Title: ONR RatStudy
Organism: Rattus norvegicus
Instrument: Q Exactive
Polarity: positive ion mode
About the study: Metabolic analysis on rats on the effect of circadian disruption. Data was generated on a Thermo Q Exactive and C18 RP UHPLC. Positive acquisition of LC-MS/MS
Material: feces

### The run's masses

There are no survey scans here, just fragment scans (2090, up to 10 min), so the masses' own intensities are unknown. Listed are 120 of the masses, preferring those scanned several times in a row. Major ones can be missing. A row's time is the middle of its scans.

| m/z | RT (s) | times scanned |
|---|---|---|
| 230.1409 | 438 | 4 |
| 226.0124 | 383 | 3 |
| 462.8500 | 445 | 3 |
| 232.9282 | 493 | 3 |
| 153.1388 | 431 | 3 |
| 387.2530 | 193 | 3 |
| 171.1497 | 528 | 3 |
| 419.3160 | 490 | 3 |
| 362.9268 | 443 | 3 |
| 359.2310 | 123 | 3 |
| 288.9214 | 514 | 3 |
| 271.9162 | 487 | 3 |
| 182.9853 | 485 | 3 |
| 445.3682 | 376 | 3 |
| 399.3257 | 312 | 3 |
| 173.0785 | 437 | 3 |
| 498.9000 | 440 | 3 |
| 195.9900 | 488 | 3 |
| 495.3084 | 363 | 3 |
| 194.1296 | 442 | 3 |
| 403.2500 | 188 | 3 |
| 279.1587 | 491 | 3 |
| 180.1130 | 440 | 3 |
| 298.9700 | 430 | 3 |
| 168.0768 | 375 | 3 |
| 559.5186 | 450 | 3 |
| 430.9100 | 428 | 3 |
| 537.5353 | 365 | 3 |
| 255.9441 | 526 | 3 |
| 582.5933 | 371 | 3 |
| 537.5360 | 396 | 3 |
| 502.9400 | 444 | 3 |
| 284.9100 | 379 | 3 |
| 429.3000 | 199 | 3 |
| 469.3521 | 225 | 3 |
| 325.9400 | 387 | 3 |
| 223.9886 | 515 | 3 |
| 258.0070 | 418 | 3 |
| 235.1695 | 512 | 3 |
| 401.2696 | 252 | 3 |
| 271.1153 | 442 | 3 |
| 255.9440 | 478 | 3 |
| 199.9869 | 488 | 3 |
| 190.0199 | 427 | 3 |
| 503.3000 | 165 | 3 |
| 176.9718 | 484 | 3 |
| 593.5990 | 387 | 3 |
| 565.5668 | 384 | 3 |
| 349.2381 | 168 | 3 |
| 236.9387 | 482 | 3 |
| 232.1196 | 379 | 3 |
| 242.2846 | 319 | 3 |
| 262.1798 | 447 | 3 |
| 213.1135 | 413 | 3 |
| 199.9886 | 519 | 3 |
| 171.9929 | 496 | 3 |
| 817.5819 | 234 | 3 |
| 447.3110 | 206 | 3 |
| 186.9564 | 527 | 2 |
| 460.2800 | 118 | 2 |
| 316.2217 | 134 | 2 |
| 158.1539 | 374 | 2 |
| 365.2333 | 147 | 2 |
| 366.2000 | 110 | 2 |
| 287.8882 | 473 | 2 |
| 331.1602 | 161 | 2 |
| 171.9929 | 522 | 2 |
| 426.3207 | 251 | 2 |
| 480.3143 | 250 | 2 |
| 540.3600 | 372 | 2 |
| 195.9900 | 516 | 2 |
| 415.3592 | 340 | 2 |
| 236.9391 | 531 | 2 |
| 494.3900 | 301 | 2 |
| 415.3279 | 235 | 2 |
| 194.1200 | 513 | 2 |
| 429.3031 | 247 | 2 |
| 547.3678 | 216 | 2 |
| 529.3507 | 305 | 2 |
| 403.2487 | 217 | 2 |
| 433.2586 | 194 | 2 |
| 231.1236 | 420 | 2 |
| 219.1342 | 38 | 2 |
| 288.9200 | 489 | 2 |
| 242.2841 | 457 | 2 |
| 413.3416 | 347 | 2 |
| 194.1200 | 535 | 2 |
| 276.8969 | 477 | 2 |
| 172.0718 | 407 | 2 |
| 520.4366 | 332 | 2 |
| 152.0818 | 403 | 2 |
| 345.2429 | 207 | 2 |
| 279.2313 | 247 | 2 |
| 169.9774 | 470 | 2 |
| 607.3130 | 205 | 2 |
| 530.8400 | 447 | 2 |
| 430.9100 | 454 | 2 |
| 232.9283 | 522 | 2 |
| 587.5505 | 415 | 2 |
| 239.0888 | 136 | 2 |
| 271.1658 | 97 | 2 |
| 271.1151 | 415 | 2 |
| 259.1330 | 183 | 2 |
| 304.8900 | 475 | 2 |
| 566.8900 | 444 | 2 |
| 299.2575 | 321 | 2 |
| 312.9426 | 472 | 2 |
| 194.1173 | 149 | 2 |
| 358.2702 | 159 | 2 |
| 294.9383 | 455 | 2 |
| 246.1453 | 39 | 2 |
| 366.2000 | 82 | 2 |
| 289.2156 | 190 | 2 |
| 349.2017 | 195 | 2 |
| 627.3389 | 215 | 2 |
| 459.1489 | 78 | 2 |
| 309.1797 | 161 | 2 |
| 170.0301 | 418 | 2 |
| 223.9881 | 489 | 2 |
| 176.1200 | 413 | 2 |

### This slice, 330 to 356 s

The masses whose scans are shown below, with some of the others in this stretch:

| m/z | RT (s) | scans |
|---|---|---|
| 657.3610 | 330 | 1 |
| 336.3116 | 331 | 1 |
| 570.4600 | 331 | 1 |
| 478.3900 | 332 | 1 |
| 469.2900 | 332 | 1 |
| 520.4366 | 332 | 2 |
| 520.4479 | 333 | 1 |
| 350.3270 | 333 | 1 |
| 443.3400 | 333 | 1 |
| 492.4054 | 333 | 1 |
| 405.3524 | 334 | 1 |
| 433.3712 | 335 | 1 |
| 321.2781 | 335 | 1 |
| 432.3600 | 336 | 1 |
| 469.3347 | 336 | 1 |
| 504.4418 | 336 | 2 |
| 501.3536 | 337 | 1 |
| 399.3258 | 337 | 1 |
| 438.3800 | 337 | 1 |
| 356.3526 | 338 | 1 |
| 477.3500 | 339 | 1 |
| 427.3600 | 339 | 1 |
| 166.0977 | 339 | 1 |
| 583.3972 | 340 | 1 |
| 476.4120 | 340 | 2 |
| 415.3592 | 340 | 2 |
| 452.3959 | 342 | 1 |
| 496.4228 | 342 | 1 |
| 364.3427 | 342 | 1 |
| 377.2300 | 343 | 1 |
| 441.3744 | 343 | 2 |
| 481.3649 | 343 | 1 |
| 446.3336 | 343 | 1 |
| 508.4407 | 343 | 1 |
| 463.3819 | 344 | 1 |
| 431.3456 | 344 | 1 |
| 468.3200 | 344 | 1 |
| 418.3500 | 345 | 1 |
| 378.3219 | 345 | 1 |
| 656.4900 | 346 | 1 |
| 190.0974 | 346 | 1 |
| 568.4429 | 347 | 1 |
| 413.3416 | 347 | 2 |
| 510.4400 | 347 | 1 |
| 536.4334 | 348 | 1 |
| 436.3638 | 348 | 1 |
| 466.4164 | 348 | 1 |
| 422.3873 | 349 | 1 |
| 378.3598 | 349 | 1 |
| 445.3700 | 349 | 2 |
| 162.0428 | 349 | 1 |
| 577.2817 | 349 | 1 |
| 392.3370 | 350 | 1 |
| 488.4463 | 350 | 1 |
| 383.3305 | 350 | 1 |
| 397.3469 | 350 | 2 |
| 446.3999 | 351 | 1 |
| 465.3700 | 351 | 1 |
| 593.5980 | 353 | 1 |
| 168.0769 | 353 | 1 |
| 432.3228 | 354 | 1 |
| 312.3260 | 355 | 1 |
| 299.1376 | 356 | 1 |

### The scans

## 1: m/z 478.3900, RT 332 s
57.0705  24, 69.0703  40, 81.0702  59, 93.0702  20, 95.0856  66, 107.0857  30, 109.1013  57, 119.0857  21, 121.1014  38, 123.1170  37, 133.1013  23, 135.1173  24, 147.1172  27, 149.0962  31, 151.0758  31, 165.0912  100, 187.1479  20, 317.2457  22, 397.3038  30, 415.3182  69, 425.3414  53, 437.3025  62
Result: C29H52NO4+; most likely C29H48O4 as [M+NH4]+. No structure assigned. Confidence 0.94. Class: Prenol lipids.
Peaks: 425.3414: C29H45O2+ (2 H2O + NH3 lost); 187.1479: C14H19+; 165.0912: C10H13O2+; 151.0758: C9H11O2+; 149.0962: C10H13O+; 147.1172: C11H15+; 135.1173: C10H15+; 133.1013: C10H13+; 123.1170: C9H15+; 121.1014: C9H13+; 119.0857: C9H11+; 109.1013: C8H13+; 107.0857: C8H11+; 95.0856: C7H11+; 93.0702: C7H9+; 81.0702: C6H9+; 69.0703: C5H9+; 57.0705: C4H9+
Chance of each structure for C29H48O4 [M+NH4]+: 13'-carboxy-alpha-tocopherol, Cc1c(C)c2c(c(C)c1O)CCC(C)(CCCC(C)CCCC(C)CCCC(C)C(=O)O)O2, p=0.48; other, p=0.52

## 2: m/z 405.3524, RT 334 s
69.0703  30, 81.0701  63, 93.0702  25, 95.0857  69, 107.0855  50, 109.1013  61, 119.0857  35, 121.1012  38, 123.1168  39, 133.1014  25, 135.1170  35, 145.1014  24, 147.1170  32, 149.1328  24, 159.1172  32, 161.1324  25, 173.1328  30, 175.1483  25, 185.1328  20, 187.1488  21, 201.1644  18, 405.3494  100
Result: Composition C30H45+; not identified further. Confidence 0.98.
Peaks: 405.3494: C30H45+ precursor; 201.1644: C15H21+; 187.1488: C14H19+; 185.1328: C14H17+; 175.1483: C13H19+; 173.1328: C13H17+; 161.1324: C12H17+; 159.1172: C12H15+; 149.1328: C11H17+; 147.1170: C11H15+; 145.1014: C11H13+; 135.1170: C10H15+; 133.1014: C10H13+; 123.1168: C9H15+; 121.1012: C9H13+; 119.0857: C9H11+; 109.1013: C8H13+; 107.0855: C8H11+; 95.0857: C7H11+; 93.0702: C7H9+; 81.0701: C6H9+; 69.0703: C5H9+
Chance of each structure for C30H48O2 [M+H-2H2O]+: Ganodermadiol, CC(=CCCC(C)C1CCC2(C)C3=CCC4C(C)(CCC(O)C4(C)C)C3=CCC12C)CO, p=0.11; other, p=0.89

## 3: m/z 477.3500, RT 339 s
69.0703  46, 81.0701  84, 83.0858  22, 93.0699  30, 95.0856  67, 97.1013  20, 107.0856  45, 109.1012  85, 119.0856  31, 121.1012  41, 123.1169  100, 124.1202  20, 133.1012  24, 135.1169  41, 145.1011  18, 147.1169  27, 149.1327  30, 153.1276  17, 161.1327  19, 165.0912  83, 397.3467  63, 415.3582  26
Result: By mass alone: 161.1327 C12H17+, 153.1276 C10H17O+, 149.1327 C11H17+, 147.1169 C11H15+, 145.1011 C11H13+, 135.1169 C10H15+, 133.1012 C10H13+, 123.1169 C9H15+, 121.1012 C9H13+, 119.0856 C9H11+, 109.1012 C8H13+, 107.0856 C8H11+, 97.1013 C7H13+, 95.0856 C7H11+, 93.0699 C7H9+, 83.0858 C6H11+, 81.0701 C6H9+, 69.0703 C5H9+. No confident formula. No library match.

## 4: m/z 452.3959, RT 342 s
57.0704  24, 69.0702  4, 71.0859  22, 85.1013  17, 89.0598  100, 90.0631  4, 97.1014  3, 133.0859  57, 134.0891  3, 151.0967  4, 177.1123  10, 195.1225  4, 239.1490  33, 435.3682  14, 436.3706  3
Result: Tentatively CCCCCCCCCCCCCCOCCOCCOCCOCCOCCO or a related isomer (C24H50O6, [M+NH4]+). Confidence 0.55. Class: Organooxygen compounds.
Peaks: 435.3682: C24H51O6+ (NH3 lost); 239.1490: C10H23O6+; 85.1013: C6H13+; 71.0859: C5H11+; 57.0704: C4H9+

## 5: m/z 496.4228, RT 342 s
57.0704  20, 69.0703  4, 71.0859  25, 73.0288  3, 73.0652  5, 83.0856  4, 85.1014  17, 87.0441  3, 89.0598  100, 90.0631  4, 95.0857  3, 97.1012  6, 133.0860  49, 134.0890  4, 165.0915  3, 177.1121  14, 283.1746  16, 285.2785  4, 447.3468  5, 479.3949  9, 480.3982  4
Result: Tentatively 3,6,9,12,15,18-Hexaoxadotriacontan-1-ol, CCCCCCCCCCCCCCOCCOCCOCCOCCOCCOCCO or a related isomer (C26H54O7, [M+NH4]+). Confidence 0.58. Class: Organooxygen compounds.
Peaks: 479.3949: C26H55O7+ (NH3 lost); 283.1746: C12H27O7+; 97.1012: C7H13+; 85.1014: C6H13+; 73.0652: C4H9O+; 71.0859: C5H11+; 69.0703: C5H9+; 57.0704: C4H9+

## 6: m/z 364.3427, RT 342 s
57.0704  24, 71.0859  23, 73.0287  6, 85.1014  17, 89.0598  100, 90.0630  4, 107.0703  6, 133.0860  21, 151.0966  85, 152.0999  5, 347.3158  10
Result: [M+NH4]+ of C20H42O4; probably 2-[2-(2-tetradecoxyethoxy)ethoxy]ethanol, CCCCCCCCCCCCCCOCCOCCOCCO or a near isomer. Confidence 0.71.
Peaks: 347.3158: C20H43O4+ (NH3 lost); 151.0966: C6H15O4+; 107.0703: C4H11O3+; 85.1014: C6H13+; 73.0287: C3H5O2+; 71.0859: C5H11+; 57.0704: C4H9+

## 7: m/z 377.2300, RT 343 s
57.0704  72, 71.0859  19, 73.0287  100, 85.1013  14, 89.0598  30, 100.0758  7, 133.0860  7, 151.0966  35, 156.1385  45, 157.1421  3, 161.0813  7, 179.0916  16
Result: Tentative composition C20H34NaO5+. Another ion of the same compound would help confirm this. Confidence 0.72.
Peaks: 179.0916: C7H15O5+; 161.0813: C7H13O4+; 151.0966: C6H15O4+; 85.1013: C6H13+; 73.0287: C3H5O2+; 71.0859: C5H11+; 57.0704: C4H9+

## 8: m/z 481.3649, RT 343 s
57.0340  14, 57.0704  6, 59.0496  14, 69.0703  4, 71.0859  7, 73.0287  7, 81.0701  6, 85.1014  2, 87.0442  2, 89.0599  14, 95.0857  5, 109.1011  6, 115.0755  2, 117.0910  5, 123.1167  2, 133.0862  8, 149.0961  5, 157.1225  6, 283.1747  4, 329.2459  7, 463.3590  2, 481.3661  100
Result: C30H50NaO3+; most likely C30H50O3 as [M+Na]+. No structure assigned. A better scan would help confirm this. Confidence 0.71.
Peaks: 481.3661: C30H50NaO3+ precursor; 329.2459: C20H34NaO2+; 157.1225: C9H17O2+; 149.0961: C10H13O+; 123.1167: C9H15+; 117.0910: C6H13O2+; 115.0755: C6H11O2+; 109.1011: C8H13+; 95.0857: C7H11+; 87.0442: C4H7O2+; 85.1014: C6H13+; 81.0701: C6H9+; 73.0287: C3H5O2+; 71.0859: C5H11+; 69.0703: C5H9+; 59.0496: C3H7O+; 57.0704: C4H9+; 57.0340: C3H5O+

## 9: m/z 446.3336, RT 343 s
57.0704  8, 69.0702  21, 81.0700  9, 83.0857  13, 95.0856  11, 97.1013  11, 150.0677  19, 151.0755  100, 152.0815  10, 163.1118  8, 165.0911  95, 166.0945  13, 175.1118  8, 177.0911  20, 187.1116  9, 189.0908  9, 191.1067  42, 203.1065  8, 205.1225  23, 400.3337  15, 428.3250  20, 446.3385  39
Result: Neutral losses: H2O to 428.3250. By mass alone: 97.1013 C7H13+, 95.0856 C7H11+, 83.0857 C6H11+, 81.0700 C6H9+, 69.0702 C5H9+, 57.0704 C4H9+. No confident formula. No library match.

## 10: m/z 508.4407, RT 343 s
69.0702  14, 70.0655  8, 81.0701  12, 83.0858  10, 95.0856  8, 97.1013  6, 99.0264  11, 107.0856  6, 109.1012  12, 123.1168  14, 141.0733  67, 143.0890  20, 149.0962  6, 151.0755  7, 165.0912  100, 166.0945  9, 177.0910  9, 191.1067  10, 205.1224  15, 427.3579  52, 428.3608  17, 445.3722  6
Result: By mass alone: 123.1168 C9H15+, 109.1012 C8H13+, 107.0856 C8H11+, 97.1013 C7H13+, 95.0856 C7H11+, 83.0858 C6H11+, 81.0701 C6H9+, 70.0655 C4H8N+, 69.0702 C5H9+. No confident formula. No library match.

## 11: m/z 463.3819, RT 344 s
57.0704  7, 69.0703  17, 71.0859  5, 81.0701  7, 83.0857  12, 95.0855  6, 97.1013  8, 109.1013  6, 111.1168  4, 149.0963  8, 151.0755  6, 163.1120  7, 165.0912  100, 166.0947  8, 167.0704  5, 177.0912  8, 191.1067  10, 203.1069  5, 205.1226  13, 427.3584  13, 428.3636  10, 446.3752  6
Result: By mass alone: 163.1120 C11H15O+, 149.0963 C10H13O+, 109.1013 C8H13+, 97.1013 C7H13+, 95.0855 C7H11+, 83.0857 C6H11+, 81.0701 C6H9+, 71.0859 C5H11+, 69.0703 C5H9+, 57.0704 C4H9+. Candidate ion formulas, none certain: C26H55O4S+ 0.10. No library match.

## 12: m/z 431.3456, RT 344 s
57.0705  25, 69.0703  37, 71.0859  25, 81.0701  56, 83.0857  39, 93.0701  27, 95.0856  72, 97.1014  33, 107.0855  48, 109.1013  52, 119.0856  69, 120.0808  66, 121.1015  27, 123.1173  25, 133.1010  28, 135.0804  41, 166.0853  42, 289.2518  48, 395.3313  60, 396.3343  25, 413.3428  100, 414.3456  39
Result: By mass alone: 133.1010 C10H13+, 123.1173 C9H15+, 121.1015 C9H13+, 120.0808 C8H10N+, 119.0856 C9H11+, 109.1013 C8H13+, 107.0855 C8H11+, 97.1014 C7H13+, 95.0856 C7H11+, 93.0701 C7H9+, 83.0857 C6H11+, 81.0701 C6H9+, 71.0859 C5H11+, 69.0703 C5H9+, 57.0705 C4H9+. Often a marker: 120.0808 (phenylalanine immonium); isomers are possible. No confident formula. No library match.

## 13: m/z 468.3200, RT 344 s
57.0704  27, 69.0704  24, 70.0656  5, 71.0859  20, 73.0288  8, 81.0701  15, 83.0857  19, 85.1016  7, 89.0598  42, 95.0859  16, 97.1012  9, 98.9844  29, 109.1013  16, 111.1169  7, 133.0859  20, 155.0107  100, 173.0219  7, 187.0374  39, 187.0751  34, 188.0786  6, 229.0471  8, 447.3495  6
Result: By mass alone: 111.1169 C8H15+, 109.1013 C8H13+, 97.1012 C7H13+, 95.0859 C7H11+, 89.0598 C4H9O2+, 85.1016 C6H13+, 83.0857 C6H11+, 81.0701 C6H9+, 73.0288 C3H5O2+, 71.0859 C5H11+, 70.0656 C4H8N+, 69.0704 C5H9+, 57.0704 C4H9+. Often a marker: 89.0598 (polyethylene glycol unit); isomers are possible. No confident formula. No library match.

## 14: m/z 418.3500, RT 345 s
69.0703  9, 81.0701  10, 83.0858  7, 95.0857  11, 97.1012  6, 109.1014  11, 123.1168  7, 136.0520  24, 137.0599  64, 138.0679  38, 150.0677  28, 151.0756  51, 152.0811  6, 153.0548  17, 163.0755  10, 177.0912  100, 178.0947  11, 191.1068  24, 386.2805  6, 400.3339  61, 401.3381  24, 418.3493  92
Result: By mass alone: 123.1168 C9H15+, 109.1014 C8H13+, 97.1012 C7H13+, 95.0857 C7H11+, 83.0858 C6H11+, 81.0701 C6H9+, 69.0703 C5H9+. No confident formula. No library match.

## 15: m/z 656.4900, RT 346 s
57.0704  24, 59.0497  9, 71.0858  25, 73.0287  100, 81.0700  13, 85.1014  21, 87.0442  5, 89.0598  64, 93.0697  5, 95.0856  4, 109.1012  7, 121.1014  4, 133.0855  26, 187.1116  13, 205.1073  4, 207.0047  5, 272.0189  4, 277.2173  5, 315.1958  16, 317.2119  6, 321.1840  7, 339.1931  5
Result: By mass alone: 109.1012 C8H13+, 93.0697 C7H9+, 89.0598 C4H9O2+, 87.0442 C4H7O2+, 85.1014 C6H13+, 81.0700 C6H9+, 73.0287 C3H5O2+, 71.0858 C5H11+, 59.0497 C3H7O+, 57.0704 C4H9+. Often a marker: 89.0598 (polyethylene glycol unit); isomers are possible. No confident formula. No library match.

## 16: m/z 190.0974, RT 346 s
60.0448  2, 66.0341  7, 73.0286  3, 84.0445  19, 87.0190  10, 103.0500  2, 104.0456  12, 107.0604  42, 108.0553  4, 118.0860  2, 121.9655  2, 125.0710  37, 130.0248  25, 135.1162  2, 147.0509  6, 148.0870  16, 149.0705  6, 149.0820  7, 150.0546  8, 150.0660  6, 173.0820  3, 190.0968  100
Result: C10H12N3O+; most likely C10H11N3O as [M+H]+. No structure assigned. Confidence 0.91.
Peaks: 190.0968: C10H12N3O+ precursor; 150.0660: C7H8N3O+ (C3H4 lost); 149.0705: C8H9N2O+ (C2H3N lost); 148.0870: C8H10N3+ (C2H2O lost); 125.0710: C6H9N2O+ (C4H3N lost); 108.0553: C5H6N3+ (C5H6O lost); 107.0604: C6H7N2+ (C4H5NO lost); 84.0445: C4H6NO+; 66.0341: C4H4N+
Chance of each structure for C10H11N3O [M+H]+: Cc1cc(C)n2c(=O)cc(C)nc2n1 (in silico), p=0.22; other, p=0.78

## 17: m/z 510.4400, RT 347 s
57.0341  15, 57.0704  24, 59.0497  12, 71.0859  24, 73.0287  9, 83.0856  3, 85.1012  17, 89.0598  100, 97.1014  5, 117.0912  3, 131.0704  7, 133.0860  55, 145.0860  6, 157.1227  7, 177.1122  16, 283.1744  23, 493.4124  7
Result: Tentatively CCCCCCCCCCCCCCCOCCOCCOCCOCCOCCOCCO or a related isomer (C27H56O7, [M+NH4]+). Confidence 0.62. Class: Organooxygen compounds.
Peaks: 493.4124: C27H57O7+ (NH3 lost); 283.1744: C12H27O7+; 157.1227: C9H17O2+; 145.0860: C7H13O3+; 131.0704: C6H11O3+; 97.1014: C7H13+; 85.1012: C6H13+; 73.0287: C3H5O2+; 71.0859: C5H11+; 59.0497: C3H7O+; 57.0704: C4H9+; 57.0341: C3H5O+

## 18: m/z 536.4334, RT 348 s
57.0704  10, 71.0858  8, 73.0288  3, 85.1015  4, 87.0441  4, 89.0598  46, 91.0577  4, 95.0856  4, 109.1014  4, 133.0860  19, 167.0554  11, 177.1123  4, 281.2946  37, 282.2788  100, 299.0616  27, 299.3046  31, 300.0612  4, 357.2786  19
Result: By mass alone: 89.0598 C4H9O2+, 71.0858 C5H11+, 57.0704 C4H9+. Often a marker: 89.0598 (polyethylene glycol unit); isomers are possible. No confident formula. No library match.

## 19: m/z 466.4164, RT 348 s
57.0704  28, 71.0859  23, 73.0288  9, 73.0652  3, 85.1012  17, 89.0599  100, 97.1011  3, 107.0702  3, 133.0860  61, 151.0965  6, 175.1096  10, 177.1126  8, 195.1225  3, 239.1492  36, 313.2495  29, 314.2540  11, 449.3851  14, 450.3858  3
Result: By mass alone: 89.0599 C4H9O2+, 85.1012 C6H13+, 73.0288 C3H5O2+, 71.0859 C5H11+, 57.0704 C4H9+. Often a marker: 89.0599 (polyethylene glycol unit); isomers are possible. No confident formula. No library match.

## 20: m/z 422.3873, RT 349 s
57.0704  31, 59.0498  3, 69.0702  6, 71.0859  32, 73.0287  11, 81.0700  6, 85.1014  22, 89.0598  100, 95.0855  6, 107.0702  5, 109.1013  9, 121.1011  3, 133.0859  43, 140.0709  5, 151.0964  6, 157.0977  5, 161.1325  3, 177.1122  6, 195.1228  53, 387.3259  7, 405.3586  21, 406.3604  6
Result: Tentatively 2-[2-[2-(2-pentadecoxyethoxy)ethoxy]ethoxy]ethanol, CCCCCCCCCCCCCCCOCCOCCOCCOCCO or a related isomer (C23H48O5, [M+NH4]+). Confidence 0.69. Class: Organooxygen compounds.
Peaks: 405.3586: C23H49O5+ (NH3 lost); 195.1228: C8H19O5+; 151.0964: C6H15O4+; 109.1013: C8H13+; 107.0702: C4H11O3+; 95.0855: C7H11+; 85.1014: C6H13+; 81.0700: C6H9+; 73.0287: C3H5O2+; 71.0859: C5H11+; 69.0702: C5H9+; 57.0704: C4H9+

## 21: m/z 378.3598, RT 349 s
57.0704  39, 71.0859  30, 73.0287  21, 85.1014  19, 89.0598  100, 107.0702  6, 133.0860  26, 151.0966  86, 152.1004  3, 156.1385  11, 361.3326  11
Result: [M+NH4]+ of C21H44O4; probably 2-[2-(2-pentadecoxyethoxy)ethoxy]ethanol, CCCCCCCCCCCCCCCOCCOCCOCCO or a near isomer. Confidence 0.70. Class: Organooxygen compounds.
Peaks: 361.3326: C21H45O4+ (NH3 lost); 156.1385: C9H18NO+; 151.0966: C6H15O4+; 107.0702: C4H11O3+; 85.1014: C6H13+; 73.0287: C3H5O2+; 71.0859: C5H11+; 57.0704: C4H9+

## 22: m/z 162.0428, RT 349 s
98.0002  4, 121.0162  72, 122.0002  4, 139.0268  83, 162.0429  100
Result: Probably not a sample metabolite as such: calcium adduct ion, CaC2H10N4O2+. Confidence 0.67.

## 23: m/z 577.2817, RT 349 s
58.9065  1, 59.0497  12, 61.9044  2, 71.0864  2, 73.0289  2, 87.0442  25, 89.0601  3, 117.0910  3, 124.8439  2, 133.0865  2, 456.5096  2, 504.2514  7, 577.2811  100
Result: Tentative composition C35H37N4O4+. Confidence 0.65.
Peaks: 577.2811: C35H37N4O4+ precursor; 504.2514: C34H34NO3+ (CH3N3O lost); 117.0910: C6H13O2+; 87.0442: C4H7O2+; 73.0289: C3H5O2+; 71.0864: C5H11+; 59.0497: C3H7O+
Chance of each structure for C35H36N4O4 [M+H]+: C=CC1=C(C)C2=NC1=CC1=NC(=CC3=NC(=CC4=NC(=C2)C(C)=C4C)C(C)=C3CCC(=O)OC)C(CCC(=O)OC)=C1C (in silico), p=0.13; other, p=0.87

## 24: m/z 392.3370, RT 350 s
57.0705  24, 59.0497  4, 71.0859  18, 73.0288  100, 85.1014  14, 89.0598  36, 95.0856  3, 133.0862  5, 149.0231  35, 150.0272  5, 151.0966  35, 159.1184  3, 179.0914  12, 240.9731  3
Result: C21H46NO5+; most likely C21H42O5 as [M+NH4]+. No structure assigned. Confidence 0.78.
Peaks: 179.0914: C7H15O5+; 151.0966: C6H15O4+; 85.1014: C6H13+; 73.0288: C3H5O2+; 71.0859: C5H11+; 57.0705: C4H9+
Chance of each structure for C21H42O5 [M+NH4]+: CCCCCCCCCCCCCCOCCOCCOCCOC=O (in silico), p=0.19; other, p=0.81

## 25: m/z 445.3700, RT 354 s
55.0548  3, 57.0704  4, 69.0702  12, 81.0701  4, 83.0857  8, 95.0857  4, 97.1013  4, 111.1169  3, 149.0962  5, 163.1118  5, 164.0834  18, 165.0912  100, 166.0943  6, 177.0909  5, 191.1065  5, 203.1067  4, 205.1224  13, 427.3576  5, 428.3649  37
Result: C29H49O3+; most likely C29H48O3 as [M+H]+. No structure assigned. Confidence 0.88. Class: Prenol lipids.
Peaks: 428.3649: C29H48O2+•; 427.3576: C29H47O2+ (H2O lost); 205.1224: C13H17O2+; 203.1067: C13H15O2+; 191.1065: C12H15O2+; 177.0909: C11H13O2+; 165.0912: C10H13O2+; 164.0834: C10H12O2+•; 163.1118: C11H15O+; 149.0962: C10H13O+; 97.1013: C7H13+; 83.0857: C6H11+; 81.0701: C6H9+; 69.0702: C5H9+
Chance of each structure for C29H48O3 [M+H]+: Cc1c(C)c2c(c(C)c1O)CC(=O)C(C)(CCCC(C)CCCC(C)CCCC(C)C)O2, p=0.17; Cc1c(C)c2c(c(C)c1O)CCC(C)(CCCC(C)CCCC(C)CCCC1(C)CO1)O2 (in silico), p=0.06; other, p=0.77

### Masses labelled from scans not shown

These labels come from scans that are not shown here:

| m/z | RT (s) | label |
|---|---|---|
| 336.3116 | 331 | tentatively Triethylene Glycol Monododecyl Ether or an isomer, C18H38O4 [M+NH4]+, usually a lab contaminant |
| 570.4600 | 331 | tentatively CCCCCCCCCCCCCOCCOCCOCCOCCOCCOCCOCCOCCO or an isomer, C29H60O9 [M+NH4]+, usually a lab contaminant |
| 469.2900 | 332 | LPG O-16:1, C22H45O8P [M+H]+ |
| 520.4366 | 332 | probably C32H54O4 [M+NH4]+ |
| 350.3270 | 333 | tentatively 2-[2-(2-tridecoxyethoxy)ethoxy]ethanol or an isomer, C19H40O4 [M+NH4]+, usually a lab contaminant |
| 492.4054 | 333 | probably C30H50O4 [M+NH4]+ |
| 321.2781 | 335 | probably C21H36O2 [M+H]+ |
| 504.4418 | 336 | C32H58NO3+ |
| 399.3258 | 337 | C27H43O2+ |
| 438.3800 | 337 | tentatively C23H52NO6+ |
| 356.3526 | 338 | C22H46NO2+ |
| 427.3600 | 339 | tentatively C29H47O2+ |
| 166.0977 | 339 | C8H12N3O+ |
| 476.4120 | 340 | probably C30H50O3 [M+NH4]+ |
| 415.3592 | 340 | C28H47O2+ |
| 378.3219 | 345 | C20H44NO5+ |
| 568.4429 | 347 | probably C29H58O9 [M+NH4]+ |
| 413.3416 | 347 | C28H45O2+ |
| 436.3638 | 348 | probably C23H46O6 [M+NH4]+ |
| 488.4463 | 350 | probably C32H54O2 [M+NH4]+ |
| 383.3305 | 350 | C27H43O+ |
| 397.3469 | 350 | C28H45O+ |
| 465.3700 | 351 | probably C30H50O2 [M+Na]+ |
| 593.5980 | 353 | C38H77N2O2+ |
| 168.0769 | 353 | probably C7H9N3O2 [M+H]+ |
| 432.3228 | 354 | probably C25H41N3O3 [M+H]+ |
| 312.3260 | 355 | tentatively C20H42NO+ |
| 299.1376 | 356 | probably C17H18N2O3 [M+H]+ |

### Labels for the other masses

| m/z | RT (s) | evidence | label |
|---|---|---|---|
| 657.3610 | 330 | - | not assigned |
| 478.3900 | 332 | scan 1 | probably C29H48O4 [M+NH4]+ |
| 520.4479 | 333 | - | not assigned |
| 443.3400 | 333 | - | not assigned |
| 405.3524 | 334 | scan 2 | C30H45+ |
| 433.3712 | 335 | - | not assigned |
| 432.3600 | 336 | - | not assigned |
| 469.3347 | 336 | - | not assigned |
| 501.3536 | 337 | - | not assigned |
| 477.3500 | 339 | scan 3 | not assigned |
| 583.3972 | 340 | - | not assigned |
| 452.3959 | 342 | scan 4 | tentatively CCCCCCCCCCCCCCOCCOCCOCCOCCOCCO or an isomer, C24H50O6 [M+NH4]+, usually a lab contaminant |
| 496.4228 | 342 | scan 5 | tentatively 3,6,9,12,15,18-Hexaoxadotriacontan-1-ol or an isomer, C26H54O7 [M+NH4]+, usually a lab contaminant |
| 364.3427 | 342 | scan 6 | likely 2-[2-(2-tetradecoxyethoxy)ethoxy]ethanol or an isomer, C20H42O4 [M+NH4]+, usually a lab contaminant |
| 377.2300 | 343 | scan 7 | tentatively C20H34NaO5+ |
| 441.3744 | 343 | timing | probably [M+H-H2O]+ of the molecule that gives 476.4120 (C30H50O3) |
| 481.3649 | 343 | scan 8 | probably C30H50O3 [M+Na]+ |
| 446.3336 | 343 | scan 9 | not assigned |
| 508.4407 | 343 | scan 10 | not assigned |
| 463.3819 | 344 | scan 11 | not assigned |
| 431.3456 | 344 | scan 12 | not assigned |
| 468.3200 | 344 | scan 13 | not assigned |
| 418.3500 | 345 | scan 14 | not assigned |
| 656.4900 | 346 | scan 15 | not assigned |
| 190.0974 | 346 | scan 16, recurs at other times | probably C10H11N3O [M+H]+ (perhaps background, or a peak's tail) |
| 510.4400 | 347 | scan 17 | tentatively CCCCCCCCCCCCCCCOCCOCCOCCOCCOCCOCCO or an isomer, C27H56O7 [M+NH4]+, usually a lab contaminant |
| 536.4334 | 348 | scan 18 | not assigned |
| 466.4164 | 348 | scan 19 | not assigned |
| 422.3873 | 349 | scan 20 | tentatively 2-[2-[2-(2-pentadecoxyethoxy)ethoxy]ethoxy]ethanol or an isomer, C23H48O5 [M+NH4]+, usually a lab contaminant |
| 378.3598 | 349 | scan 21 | likely 2-[2-(2-pentadecoxyethoxy)ethoxy]ethanol or an isomer, C21H44O4 [M+NH4]+, usually a lab contaminant |
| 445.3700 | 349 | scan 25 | probably C29H48O3 [M+H]+ |
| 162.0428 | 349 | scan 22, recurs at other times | probably a calcium adduct ion (perhaps background, or a peak's tail) |
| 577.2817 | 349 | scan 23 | tentatively C35H37N4O4+ |
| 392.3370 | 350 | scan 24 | probably C21H42O5 [M+NH4]+ |
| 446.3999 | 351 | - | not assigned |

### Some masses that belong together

- At 340 s, 2 masses probably come from one molecule, C30H50O3: 476.4120 [M+NH4]+ and 441.3744 [M+H-H2O]+.